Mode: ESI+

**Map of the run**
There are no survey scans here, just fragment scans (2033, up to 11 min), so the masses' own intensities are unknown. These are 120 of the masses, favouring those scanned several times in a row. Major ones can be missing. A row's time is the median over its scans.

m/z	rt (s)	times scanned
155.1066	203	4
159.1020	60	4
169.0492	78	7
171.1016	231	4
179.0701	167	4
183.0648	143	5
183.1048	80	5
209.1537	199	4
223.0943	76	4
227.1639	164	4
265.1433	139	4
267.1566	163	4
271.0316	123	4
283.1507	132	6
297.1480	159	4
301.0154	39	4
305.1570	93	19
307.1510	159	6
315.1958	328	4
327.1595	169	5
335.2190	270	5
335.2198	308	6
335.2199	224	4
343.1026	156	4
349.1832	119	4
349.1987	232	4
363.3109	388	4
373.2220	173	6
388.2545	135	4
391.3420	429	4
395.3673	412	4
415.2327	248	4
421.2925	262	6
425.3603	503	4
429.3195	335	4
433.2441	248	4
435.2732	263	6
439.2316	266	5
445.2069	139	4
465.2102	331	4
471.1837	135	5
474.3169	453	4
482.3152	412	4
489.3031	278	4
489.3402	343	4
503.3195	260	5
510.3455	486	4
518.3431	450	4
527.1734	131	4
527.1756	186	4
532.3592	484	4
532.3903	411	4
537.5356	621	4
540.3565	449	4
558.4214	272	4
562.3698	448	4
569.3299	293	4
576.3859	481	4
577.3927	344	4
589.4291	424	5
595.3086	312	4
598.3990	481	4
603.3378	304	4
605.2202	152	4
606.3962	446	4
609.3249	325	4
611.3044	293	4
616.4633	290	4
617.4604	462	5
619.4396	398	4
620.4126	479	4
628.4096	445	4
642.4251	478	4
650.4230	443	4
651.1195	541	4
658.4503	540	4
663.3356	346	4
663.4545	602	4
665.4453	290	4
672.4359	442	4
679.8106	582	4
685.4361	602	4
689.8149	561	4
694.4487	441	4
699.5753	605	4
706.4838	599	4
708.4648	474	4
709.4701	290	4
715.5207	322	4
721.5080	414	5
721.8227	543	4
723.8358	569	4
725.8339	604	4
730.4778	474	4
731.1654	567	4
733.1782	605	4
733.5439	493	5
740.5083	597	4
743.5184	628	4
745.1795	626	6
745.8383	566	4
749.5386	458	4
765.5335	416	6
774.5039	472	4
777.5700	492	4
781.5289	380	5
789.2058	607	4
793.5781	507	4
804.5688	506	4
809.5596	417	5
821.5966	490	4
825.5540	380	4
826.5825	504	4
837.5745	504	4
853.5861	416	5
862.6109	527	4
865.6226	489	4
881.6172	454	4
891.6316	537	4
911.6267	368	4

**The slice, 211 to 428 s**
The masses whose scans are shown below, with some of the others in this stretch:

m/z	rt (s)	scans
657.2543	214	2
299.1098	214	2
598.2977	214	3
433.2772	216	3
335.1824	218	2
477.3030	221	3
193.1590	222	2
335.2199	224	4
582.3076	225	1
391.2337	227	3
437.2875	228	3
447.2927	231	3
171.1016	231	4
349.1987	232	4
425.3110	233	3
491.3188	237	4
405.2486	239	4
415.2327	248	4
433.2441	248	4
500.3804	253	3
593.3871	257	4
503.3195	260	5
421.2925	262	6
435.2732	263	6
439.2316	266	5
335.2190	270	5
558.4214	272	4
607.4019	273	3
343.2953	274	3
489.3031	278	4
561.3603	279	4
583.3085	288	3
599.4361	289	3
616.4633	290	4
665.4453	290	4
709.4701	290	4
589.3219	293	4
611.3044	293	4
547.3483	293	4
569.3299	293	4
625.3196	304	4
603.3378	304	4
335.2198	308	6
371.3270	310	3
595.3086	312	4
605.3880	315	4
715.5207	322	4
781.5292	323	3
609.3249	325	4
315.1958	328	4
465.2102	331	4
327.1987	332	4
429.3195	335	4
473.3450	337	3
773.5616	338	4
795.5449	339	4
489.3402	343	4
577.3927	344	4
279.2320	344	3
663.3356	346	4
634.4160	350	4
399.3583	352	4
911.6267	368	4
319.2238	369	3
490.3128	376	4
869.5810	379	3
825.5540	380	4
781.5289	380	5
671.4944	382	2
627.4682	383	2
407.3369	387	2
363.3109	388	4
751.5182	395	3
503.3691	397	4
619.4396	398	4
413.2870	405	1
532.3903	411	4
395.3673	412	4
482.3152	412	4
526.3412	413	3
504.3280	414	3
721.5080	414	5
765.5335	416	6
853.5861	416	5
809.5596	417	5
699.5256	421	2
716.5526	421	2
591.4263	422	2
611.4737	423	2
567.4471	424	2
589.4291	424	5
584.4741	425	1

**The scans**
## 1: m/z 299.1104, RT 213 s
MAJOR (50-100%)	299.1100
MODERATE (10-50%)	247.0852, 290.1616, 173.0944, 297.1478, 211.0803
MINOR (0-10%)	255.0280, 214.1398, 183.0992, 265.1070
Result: Ion formula probably C12H20NaO7+. A better scan would help confirm this.

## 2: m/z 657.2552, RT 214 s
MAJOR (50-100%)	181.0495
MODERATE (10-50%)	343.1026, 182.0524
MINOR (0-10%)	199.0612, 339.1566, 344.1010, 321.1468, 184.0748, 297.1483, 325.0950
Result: Ion formula probably C34H41O13+. A better scan would help confirm this.
Peaks: 343.1026 C15H19O9+ | 321.1468 C21H21O3+ | 297.1483 C19H21O3+ | 181.0495 C9H9O4+

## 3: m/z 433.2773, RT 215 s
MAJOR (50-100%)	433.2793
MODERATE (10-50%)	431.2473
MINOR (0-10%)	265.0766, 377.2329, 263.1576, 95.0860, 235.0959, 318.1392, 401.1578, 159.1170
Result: Small ions: 159.1170 C12H15+, 95.0860 C7H11+. No confident formula. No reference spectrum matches.

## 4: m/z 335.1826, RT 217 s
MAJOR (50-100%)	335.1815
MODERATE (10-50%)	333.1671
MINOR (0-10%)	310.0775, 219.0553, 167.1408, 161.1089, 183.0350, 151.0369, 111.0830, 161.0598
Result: Ion formula probably C17H28NaO5+. A better scan would help confirm this.

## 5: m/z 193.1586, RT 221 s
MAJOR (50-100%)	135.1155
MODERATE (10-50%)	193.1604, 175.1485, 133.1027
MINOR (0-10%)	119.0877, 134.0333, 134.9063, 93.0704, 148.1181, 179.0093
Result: Composition C13H21O+; not identified further. A better scan would help confirm this.

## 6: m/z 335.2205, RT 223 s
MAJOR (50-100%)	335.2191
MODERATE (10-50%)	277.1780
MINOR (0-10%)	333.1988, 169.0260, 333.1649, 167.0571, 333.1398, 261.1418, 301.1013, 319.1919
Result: Ion formula probably C20H31O4+. A better scan would help confirm this.

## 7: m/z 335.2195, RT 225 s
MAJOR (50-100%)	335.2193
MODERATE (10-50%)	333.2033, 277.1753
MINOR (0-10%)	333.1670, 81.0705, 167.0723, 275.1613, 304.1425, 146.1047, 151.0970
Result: Ion formula probably C18H32NaO4+. A better scan would help confirm this.

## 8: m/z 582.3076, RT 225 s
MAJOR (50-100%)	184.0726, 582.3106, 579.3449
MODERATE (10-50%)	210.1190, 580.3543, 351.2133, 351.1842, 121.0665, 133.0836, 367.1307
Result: No confident formula. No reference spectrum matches.

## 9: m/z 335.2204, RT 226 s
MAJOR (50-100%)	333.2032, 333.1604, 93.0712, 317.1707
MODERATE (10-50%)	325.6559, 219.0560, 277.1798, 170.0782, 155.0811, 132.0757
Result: No confident formula. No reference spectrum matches.

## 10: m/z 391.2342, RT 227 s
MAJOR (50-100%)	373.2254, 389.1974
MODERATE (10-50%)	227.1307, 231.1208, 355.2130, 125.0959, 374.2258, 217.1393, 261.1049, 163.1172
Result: Ion formula probably C19H35O8+. A better scan would help confirm this.

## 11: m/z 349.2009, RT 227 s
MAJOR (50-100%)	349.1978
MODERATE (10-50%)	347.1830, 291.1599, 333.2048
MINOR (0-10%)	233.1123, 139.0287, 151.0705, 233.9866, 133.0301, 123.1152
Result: No confident formula. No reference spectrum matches.

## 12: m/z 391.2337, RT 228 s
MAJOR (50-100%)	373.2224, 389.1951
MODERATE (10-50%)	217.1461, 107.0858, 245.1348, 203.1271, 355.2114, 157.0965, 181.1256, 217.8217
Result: Ion formula probably C19H35O8+. A better scan would help confirm this.

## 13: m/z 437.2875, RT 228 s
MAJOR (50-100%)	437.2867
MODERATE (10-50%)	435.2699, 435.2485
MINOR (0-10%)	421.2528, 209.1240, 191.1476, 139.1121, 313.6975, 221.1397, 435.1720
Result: Small ions: 139.1121 C9H15O+. No confident formula. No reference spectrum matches.

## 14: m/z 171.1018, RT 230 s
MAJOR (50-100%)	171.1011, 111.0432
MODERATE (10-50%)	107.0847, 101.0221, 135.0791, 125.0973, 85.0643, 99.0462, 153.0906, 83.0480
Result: Ion C9H15O3+, likely [M+H]+ of C9H14O3; structure open.
Peaks: 171.1011 precursor | 153.0906 C9H13O2+ (H2O lost) | 111.0432 C6H7O2+ (C3H8O lost) | 107.0847 C8H11+ (CH2O2 + H2O lost) | 85.0643 C5H9O+ (C4H6O2 lost) | 83.0480 C5H7O+ (C4H8O2 lost)
Ranked candidates for C9H14O3 [M+H]+: 5-[(1R)-1-hydroxybutyl]-3-methylideneoxolan-2-one, C=C1CC(C(O)CCC)OC1=O, p=5% | 4-[(1R)-1-hydroxybutyl]-2-methyl-2H-furan-5-one, CCCC(O)C1=CC(C)OC1=O, p=5% | something else, p=90%

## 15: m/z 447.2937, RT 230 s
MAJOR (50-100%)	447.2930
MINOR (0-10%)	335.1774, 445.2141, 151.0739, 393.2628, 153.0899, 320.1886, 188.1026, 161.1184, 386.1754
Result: Ion formula probably C21H44NaO8+. Another ion of the same compound would help confirm this.

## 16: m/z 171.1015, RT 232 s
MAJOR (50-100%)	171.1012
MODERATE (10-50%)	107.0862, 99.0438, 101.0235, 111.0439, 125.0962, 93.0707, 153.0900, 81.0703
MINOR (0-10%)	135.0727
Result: Ion C9H15O3+, likely [M+H]+ of C9H14O3; structure open.
Peaks: 171.1012 precursor | 153.0900 C9H13O2+ (H2O lost) | 125.0962 C8H13O+ (CH2O2 lost) | 111.0439 C6H7O2+ (C3H8O lost) | 107.0862 C8H11+ (CH2O2 + H2O lost) | 101.0235 C4H5O3+ (C5H10 lost) | 99.0438 C5H7O2+ (C4H8O lost) | 93.0707 C7H9+ (C2H6O3 lost) | 81.0703 C6H9+ (C3H6O3 lost)

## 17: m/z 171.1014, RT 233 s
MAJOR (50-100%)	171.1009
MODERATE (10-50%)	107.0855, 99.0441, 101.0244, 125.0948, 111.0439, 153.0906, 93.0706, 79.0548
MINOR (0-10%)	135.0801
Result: Ion C9H15O3+, likely [M+H]+ of C9H14O3; structure open.
Peaks: 171.1009 precursor | 153.0906 C9H13O2+ (H2O lost) | 135.0801 C9H11O+ (2 H2O lost) | 111.0439 C6H7O2+ (C3H8O lost) | 107.0855 C8H11+ (CH2O2 + H2O lost) | 99.0441 C5H7O2+ (C4H8O lost) | 93.0706 C7H9+ (C2H6O3 lost) | 79.0548 C6H7+ (C3H8O3 lost)

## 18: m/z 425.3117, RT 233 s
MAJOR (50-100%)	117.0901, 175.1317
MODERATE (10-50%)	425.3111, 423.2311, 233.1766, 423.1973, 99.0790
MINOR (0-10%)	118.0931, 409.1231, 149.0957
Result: [M+H]+ of C21H44O8, probably PPG (7), CC(O)COC(C)COC(C)COC(C)COC(C)COC(C)COC(C)CO.
Peaks: 425.3111 precursor | 175.1317 C9H19O3+ | 149.0957 C10H13O+ | 117.0901 C6H13O2+
Ranked candidates for C21H44O8 [M+H]+: PPG (7), CC(O)COC(C)COC(C)COC(C)COC(C)COC(C)COC(C)CO, p=83% | something else, p=17%

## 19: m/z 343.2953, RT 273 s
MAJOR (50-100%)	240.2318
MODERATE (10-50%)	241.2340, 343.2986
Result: Composition C19H39N2O3+; not identified further.
Peaks: 343.2986 precursor | 240.2318 C15H30NO+

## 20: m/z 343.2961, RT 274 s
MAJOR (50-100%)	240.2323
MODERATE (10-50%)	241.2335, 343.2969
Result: Composition C19H39N2O3+; not identified further.
Peaks: 343.2969 precursor | 240.2323 C15H30NO+

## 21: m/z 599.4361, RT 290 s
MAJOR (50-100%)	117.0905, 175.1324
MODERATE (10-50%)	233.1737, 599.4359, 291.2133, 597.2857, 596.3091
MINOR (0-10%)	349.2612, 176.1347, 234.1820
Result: PPG (10), CC(O)COC(C)COC(C)COC(C)COC(C)COC(C)COC(C)COC(C)COC(C)COC(C)CO or a close isomer (C30H62O11, [M+H]+).
Peaks: 599.4359 precursor | 233.1737 C12H25O4+ | 175.1324 C9H19O3+ | 117.0905 C6H13O2+
Ranked candidates for C30H62O11 [M+H]+: PPG (10), CC(O)COC(C)COC(C)COC(C)COC(C)COC(C)COC(C)COC(C)COC(C)COC(C)CO, p=43% | CC(O)COC(C)COC(C)COC(C)COC(C)COCC(C)OCC(C)OCC(C)OCC(C)OCC(C)O, p=13% | something else, p=44%

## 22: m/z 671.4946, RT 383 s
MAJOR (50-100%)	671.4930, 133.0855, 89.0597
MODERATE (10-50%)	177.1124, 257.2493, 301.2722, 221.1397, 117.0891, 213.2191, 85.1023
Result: Ion C34H71O12+, likely [M+H]+ of C34H70O12; structure open.
Peaks: 671.4930 precursor | 301.2722 C18H37O3+ | 177.1124 C8H17O4+ | 133.0855 C6H13O3+ | 89.0597 C4H9O2+
Ranked candidates for C34H70O12 [M+H]+: CCCCCCCCCCCCOCCOCCOCCOCCOCCOCCOCCOCCOCCOCCOCCO, p=45% | something else, p=55%

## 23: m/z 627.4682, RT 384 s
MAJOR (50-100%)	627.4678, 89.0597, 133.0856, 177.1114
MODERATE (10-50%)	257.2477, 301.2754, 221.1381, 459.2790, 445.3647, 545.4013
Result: Ion C32H67O11+, likely [M+H]+ of C32H66O11; structure open. Likely class: Organooxygen compounds.
Peaks: 627.4678 precursor | 545.4013 C30H57O8+ | 459.2790 C20H43O11+ | 257.2477 C16H33O2+ | 221.1381 C10H21O5+ | 177.1114 C8H17O4+ | 133.0856 C6H13O3+ | 89.0597 C4H9O2+
Ranked candidates for C32H66O11 [M+H]+: CCCCCCCCCCCCOCCOCCOCCOCCOCCOCCOCCOCCOCCOCCO, p=46% | something else, p=54%

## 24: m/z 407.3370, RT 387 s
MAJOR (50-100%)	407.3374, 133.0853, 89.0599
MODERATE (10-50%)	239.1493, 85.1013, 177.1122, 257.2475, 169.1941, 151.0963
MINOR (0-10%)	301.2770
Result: Formula C22H46O6, ion [M+H]+. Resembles Laureth-5 (C(COCCOCCOCCOCCO)OCCCCCCCCCCCC) but not peak for peak; possibly an isomer. Branching and double-bond position are not determined by this spectrum.
Peaks: 407.3374 precursor | 239.1493 C10H23O6+ | 169.1941 C12H25+ | 151.0963 C6H15O4+ | 85.1013 C6H13+

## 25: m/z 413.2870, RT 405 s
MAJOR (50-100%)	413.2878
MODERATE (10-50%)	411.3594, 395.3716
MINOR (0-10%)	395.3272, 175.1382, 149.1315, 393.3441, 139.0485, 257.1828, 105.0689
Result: Small ions: 149.1315 C11H17+. No confident formula. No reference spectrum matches.

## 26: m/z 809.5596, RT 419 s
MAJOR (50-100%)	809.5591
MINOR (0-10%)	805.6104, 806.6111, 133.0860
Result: Ion formula probably C40H82NaO14+. Another ion of the same compound would help confirm this.

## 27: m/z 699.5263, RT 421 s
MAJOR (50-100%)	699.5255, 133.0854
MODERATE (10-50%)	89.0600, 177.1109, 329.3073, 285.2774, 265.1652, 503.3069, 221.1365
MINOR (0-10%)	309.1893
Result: Ion C36H75O12+, likely [M+H]+ of C36H74O12; structure open.
Peaks: 699.5255 precursor | 503.3069 C22H47O12+ | 309.1893 C14H29O7+ | 285.2774 C18H37O2+ | 265.1652 C12H25O6+ | 177.1109 C8H17O4+ | 133.0854 C6H13O3+ | 89.0600 C4H9O2+
Ranked candidates for C36H74O12 [M+H]+: CCCCCCCCCCCCCCOCCOCCOCCOCCOCCOCCOCCOCCOCCOCCOCCO, p=47% | something else, p=53%

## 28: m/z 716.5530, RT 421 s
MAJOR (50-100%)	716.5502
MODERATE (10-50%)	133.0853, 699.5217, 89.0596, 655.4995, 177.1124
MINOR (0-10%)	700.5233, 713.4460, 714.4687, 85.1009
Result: Elutes with scan 27, and the two masses fit one molecule, C36H74O12, as [M+H]+ there and [M+NH4]+ here. That would make the ion C36H78NO12+.
Peaks: 716.5502 precursor | 699.5217 C36H75O12+ (NH3 lost) | 655.4995 C34H71O11+ (C2H7NO lost) | 177.1124 C8H17O4+ | 133.0853 C6H13O3+ | 89.0596 C4H9O2+ | 85.1009 C6H13+
Ranked candidates for C36H74O12 [M+NH4]+: CCCCCCCCCCCCCCOCCOCCOCCOCCOCCOCCOCCOCCOCCOCCOCCO, p=14% | something else, p=86%

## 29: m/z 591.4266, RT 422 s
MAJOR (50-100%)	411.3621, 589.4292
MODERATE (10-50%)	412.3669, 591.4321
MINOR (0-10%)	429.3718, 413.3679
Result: Ion C35H59O7+, likely [M+H]+ of C35H58O7; structure open.
Peaks: 429.3718 C29H49O2+ | 411.3621 C29H47O+
Ranked candidates for C35H58O7 [M+H]+: CCC(CCC(C)C1CCC2C3C(=O)C=C4CC(OC5OC(CO)C(O)C(O)C5O)CCC4(C)C3CCC12C)C(C)C, p=47% | something else, p=53%

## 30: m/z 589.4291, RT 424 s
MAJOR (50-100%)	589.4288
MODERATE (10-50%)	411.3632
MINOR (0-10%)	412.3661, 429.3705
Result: Ion formula probably C30H62NaO9+. Another ion of the same compound would help confirm this.

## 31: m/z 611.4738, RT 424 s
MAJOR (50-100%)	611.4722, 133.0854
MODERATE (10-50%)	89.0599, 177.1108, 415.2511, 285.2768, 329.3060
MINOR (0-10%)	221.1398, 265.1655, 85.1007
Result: Tentatively CCCCCCCCCCCCCCOCCOCCOCCOCCOCCOCCOCCOCCOCCO or a related isomer (C32H66O10, [M+H]+).
Peaks: 611.4722 precursor | 415.2511 C18H39O10+ | 177.1108 C8H17O4+ | 133.0854 C6H13O3+ | 89.0599 C4H9O2+ | 85.1007 C6H13+

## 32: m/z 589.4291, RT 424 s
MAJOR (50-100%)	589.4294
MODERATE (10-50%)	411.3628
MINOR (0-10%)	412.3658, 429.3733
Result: Ion formula probably C30H62NaO9+. Another ion of the same compound would help confirm this.

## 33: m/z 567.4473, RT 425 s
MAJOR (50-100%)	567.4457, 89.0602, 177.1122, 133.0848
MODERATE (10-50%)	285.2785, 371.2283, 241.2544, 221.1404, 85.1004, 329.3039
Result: Ion C30H63O9+, likely [M+H]+ of C30H62O9; structure open. A better scan would help confirm this.
Peaks: 567.4457 precursor | 371.2283 C16H35O9+ | 329.3039 C20H41O3+ | 285.2785 C18H37O2+ | 177.1122 C8H17O4+ | 133.0848 C6H13O3+ | 89.0602 C4H9O2+ | 85.1004 C6H13+
Ranked candidates for C30H62O9 [M+H]+: CCCCCCCCCCCCCCOCCOCCOCCOCCOCCOCCOCCOCCO, p=32% | something else, p=68%

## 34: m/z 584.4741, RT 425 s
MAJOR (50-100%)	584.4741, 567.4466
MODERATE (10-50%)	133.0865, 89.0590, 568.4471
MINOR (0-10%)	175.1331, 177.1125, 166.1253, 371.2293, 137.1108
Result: Elutes with scan 33, and together they fit one molecule, C30H62O9, as [M+H]+ there and [M+NH4]+ here. Tentatively CCCCCCCCCCCCCCOCCOCCOCCOCCOCCOCCOCCOCCO or a related isomer (C30H62O9, [M+NH4]+). A better scan would help confirm this.
Peaks: 584.4741 precursor | 567.4466 C30H63O9+ (NH3 lost) | 177.1125 C8H17O4+ | 175.1331 C9H19O3+ | 133.0865 C6H13O3+ | 89.0590 C4H9O2+

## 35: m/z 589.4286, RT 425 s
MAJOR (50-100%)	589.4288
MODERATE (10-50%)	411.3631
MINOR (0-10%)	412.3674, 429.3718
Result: Elutes with scan 34, and together they fit one molecule, C30H62O9, as [M+NH4]+ there and [M+Na]+ here. The ion is then C30H62NaO9+.

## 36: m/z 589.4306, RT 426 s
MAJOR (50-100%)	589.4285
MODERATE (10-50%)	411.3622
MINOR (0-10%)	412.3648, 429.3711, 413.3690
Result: Elutes with scan 34, and the two masses fit one molecule, C30H62O9, as [M+NH4]+ there and [M+Na]+ here. That would make the ion C30H62NaO9+.

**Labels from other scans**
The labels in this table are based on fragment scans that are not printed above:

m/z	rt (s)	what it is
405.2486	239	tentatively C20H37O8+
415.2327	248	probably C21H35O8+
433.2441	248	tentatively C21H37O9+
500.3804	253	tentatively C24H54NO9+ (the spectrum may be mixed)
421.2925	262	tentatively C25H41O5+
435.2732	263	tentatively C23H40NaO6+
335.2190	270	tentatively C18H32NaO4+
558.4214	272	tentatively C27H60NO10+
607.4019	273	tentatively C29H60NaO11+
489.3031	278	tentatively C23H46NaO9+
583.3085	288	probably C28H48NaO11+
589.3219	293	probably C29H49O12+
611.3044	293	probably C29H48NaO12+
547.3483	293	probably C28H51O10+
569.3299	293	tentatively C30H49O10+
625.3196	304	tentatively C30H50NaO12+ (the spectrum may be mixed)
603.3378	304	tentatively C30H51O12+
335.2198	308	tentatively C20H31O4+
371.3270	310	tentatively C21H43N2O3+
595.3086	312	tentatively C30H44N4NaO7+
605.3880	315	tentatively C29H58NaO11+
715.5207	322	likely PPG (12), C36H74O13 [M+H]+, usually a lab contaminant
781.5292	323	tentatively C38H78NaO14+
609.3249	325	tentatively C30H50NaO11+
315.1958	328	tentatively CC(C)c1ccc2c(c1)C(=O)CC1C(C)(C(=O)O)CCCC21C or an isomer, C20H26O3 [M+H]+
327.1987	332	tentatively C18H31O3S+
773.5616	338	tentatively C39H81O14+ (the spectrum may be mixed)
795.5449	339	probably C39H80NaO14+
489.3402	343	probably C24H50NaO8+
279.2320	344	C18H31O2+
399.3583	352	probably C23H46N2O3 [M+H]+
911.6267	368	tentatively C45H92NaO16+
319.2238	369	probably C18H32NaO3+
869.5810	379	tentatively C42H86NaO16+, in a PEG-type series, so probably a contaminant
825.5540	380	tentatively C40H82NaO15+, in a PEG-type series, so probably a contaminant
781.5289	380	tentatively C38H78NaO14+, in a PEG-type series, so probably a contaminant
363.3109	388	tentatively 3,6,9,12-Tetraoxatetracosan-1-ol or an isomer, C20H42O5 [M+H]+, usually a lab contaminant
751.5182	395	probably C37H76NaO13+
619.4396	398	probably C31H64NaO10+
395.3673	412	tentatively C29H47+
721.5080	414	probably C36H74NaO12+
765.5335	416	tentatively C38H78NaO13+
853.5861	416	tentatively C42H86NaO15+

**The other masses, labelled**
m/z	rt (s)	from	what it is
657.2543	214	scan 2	tentatively C34H41O13+
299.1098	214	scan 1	tentatively C12H20NaO7+
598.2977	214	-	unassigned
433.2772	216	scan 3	unassigned
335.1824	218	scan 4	tentatively C17H28NaO5+
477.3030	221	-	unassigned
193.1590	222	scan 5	probably C13H21O+
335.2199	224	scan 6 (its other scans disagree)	tentatively C20H31O4+
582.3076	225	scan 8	unassigned
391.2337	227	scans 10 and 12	tentatively C19H35O8+
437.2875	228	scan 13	unassigned
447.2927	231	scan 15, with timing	probably [M+Na]+ of the molecule that gives 425.3110 (likely PPG (7)), usually a lab contaminant
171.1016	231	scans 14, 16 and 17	probably C9H14O3 [M+H]+
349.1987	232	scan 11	unassigned
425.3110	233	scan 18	likely PPG (7), C21H44O8 [M+H]+, usually a lab contaminant
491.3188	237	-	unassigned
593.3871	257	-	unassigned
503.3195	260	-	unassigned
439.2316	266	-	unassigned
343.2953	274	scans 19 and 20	C19H39N2O3+
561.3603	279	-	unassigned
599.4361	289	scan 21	PPG (10) or an isomer, C30H62O11 [M+H]+, usually a lab contaminant
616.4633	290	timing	probably [M+NH4]+ of the molecule that gives 599.4361 (PPG (10) or an isomer), usually a lab contaminant
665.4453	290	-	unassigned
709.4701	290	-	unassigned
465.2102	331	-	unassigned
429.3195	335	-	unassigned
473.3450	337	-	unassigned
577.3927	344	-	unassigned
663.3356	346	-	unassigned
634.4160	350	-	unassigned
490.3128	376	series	probably an ethoxylated polymer, one of a series with steps of C2H4O
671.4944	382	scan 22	probably C34H70O12 [M+H]+, in a PEG-type series, so probably a contaminant
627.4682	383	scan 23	probably C32H66O11 [M+H]+, in a PEG-type series, so probably a contaminant
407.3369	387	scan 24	tentatively Laureth-5 or an isomer, C22H46O6 [M+H]+, usually a lab contaminant
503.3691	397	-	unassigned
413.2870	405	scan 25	unassigned
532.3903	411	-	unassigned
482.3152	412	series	probably an ethoxylated polymer, one of a series with steps of C2H4O
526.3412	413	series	probably an ethoxylated polymer, one of a series with steps of C2H4O
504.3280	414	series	probably an ethoxylated polymer, one of a series with steps of C2H4O
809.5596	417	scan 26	tentatively C40H82NaO14+
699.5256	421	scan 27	probably C36H74O12 [M+H]+, in a PEG-type series, so probably a contaminant
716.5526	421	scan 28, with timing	probably [M+NH4]+ of the molecule that gives 699.5256 (C36H74O12), in a PEG-type series, so probably a contaminant
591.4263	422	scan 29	probably C35H58O7 [M+H]+
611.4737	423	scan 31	tentatively CCCCCCCCCCCCCCOCCOCCOCCOCCOCCOCCOCCOCCOCCO or an isomer, C32H66O10 [M+H]+, usually a lab contaminant
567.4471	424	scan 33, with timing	probably [M+H]+ of the molecule that gives 584.4741 (tentatively CCCCCCCCCCCCCCOCCOCCOCCOCCOCCOCCOCCOCCO or an isomer), usually a lab contaminant
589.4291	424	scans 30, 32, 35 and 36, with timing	probably [M+Na]+ of the molecule that gives 584.4741 (tentatively CCCCCCCCCCCCCCOCCOCCOCCOCCOCCOCCOCCOCCO or an isomer), usually a lab contaminant
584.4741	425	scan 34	tentatively CCCCCCCCCCCCCCOCCOCCOCCOCCOCCOCCOCCOCCO or an isomer, C30H62O9 [M+NH4]+, usually a lab contaminant

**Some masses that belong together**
- At 233 s, 2 masses probably come from one molecule, likely PPG (7) (C21H44O8), usually a lab contaminant: 425.3110 [M+H]+ and 447.2927 [M+Na]+.
- At 289 s, 2 masses probably come from one molecule, PPG (10) or an isomer (C30H62O11), usually a lab contaminant: 599.4361 [M+H]+ and 616.4633 [M+NH4]+.
- At 421 s, 2 masses probably come from one molecule, C36H74O12, in a PEG-type series, so probably a contaminant: 699.5256 [M+H]+ and 716.5526 [M+NH4]+.
- At 425 s, 3 masses probably come from one molecule, tentatively CCCCCCCCCCCCCCOCCOCCOCCOCCOCCOCCOCCOCCO or an isomer (C30H62O9), usually a lab contaminant: 584.4741 [M+NH4]+, 567.4471 [M+H]+ and 589.4291 [M+Na]+.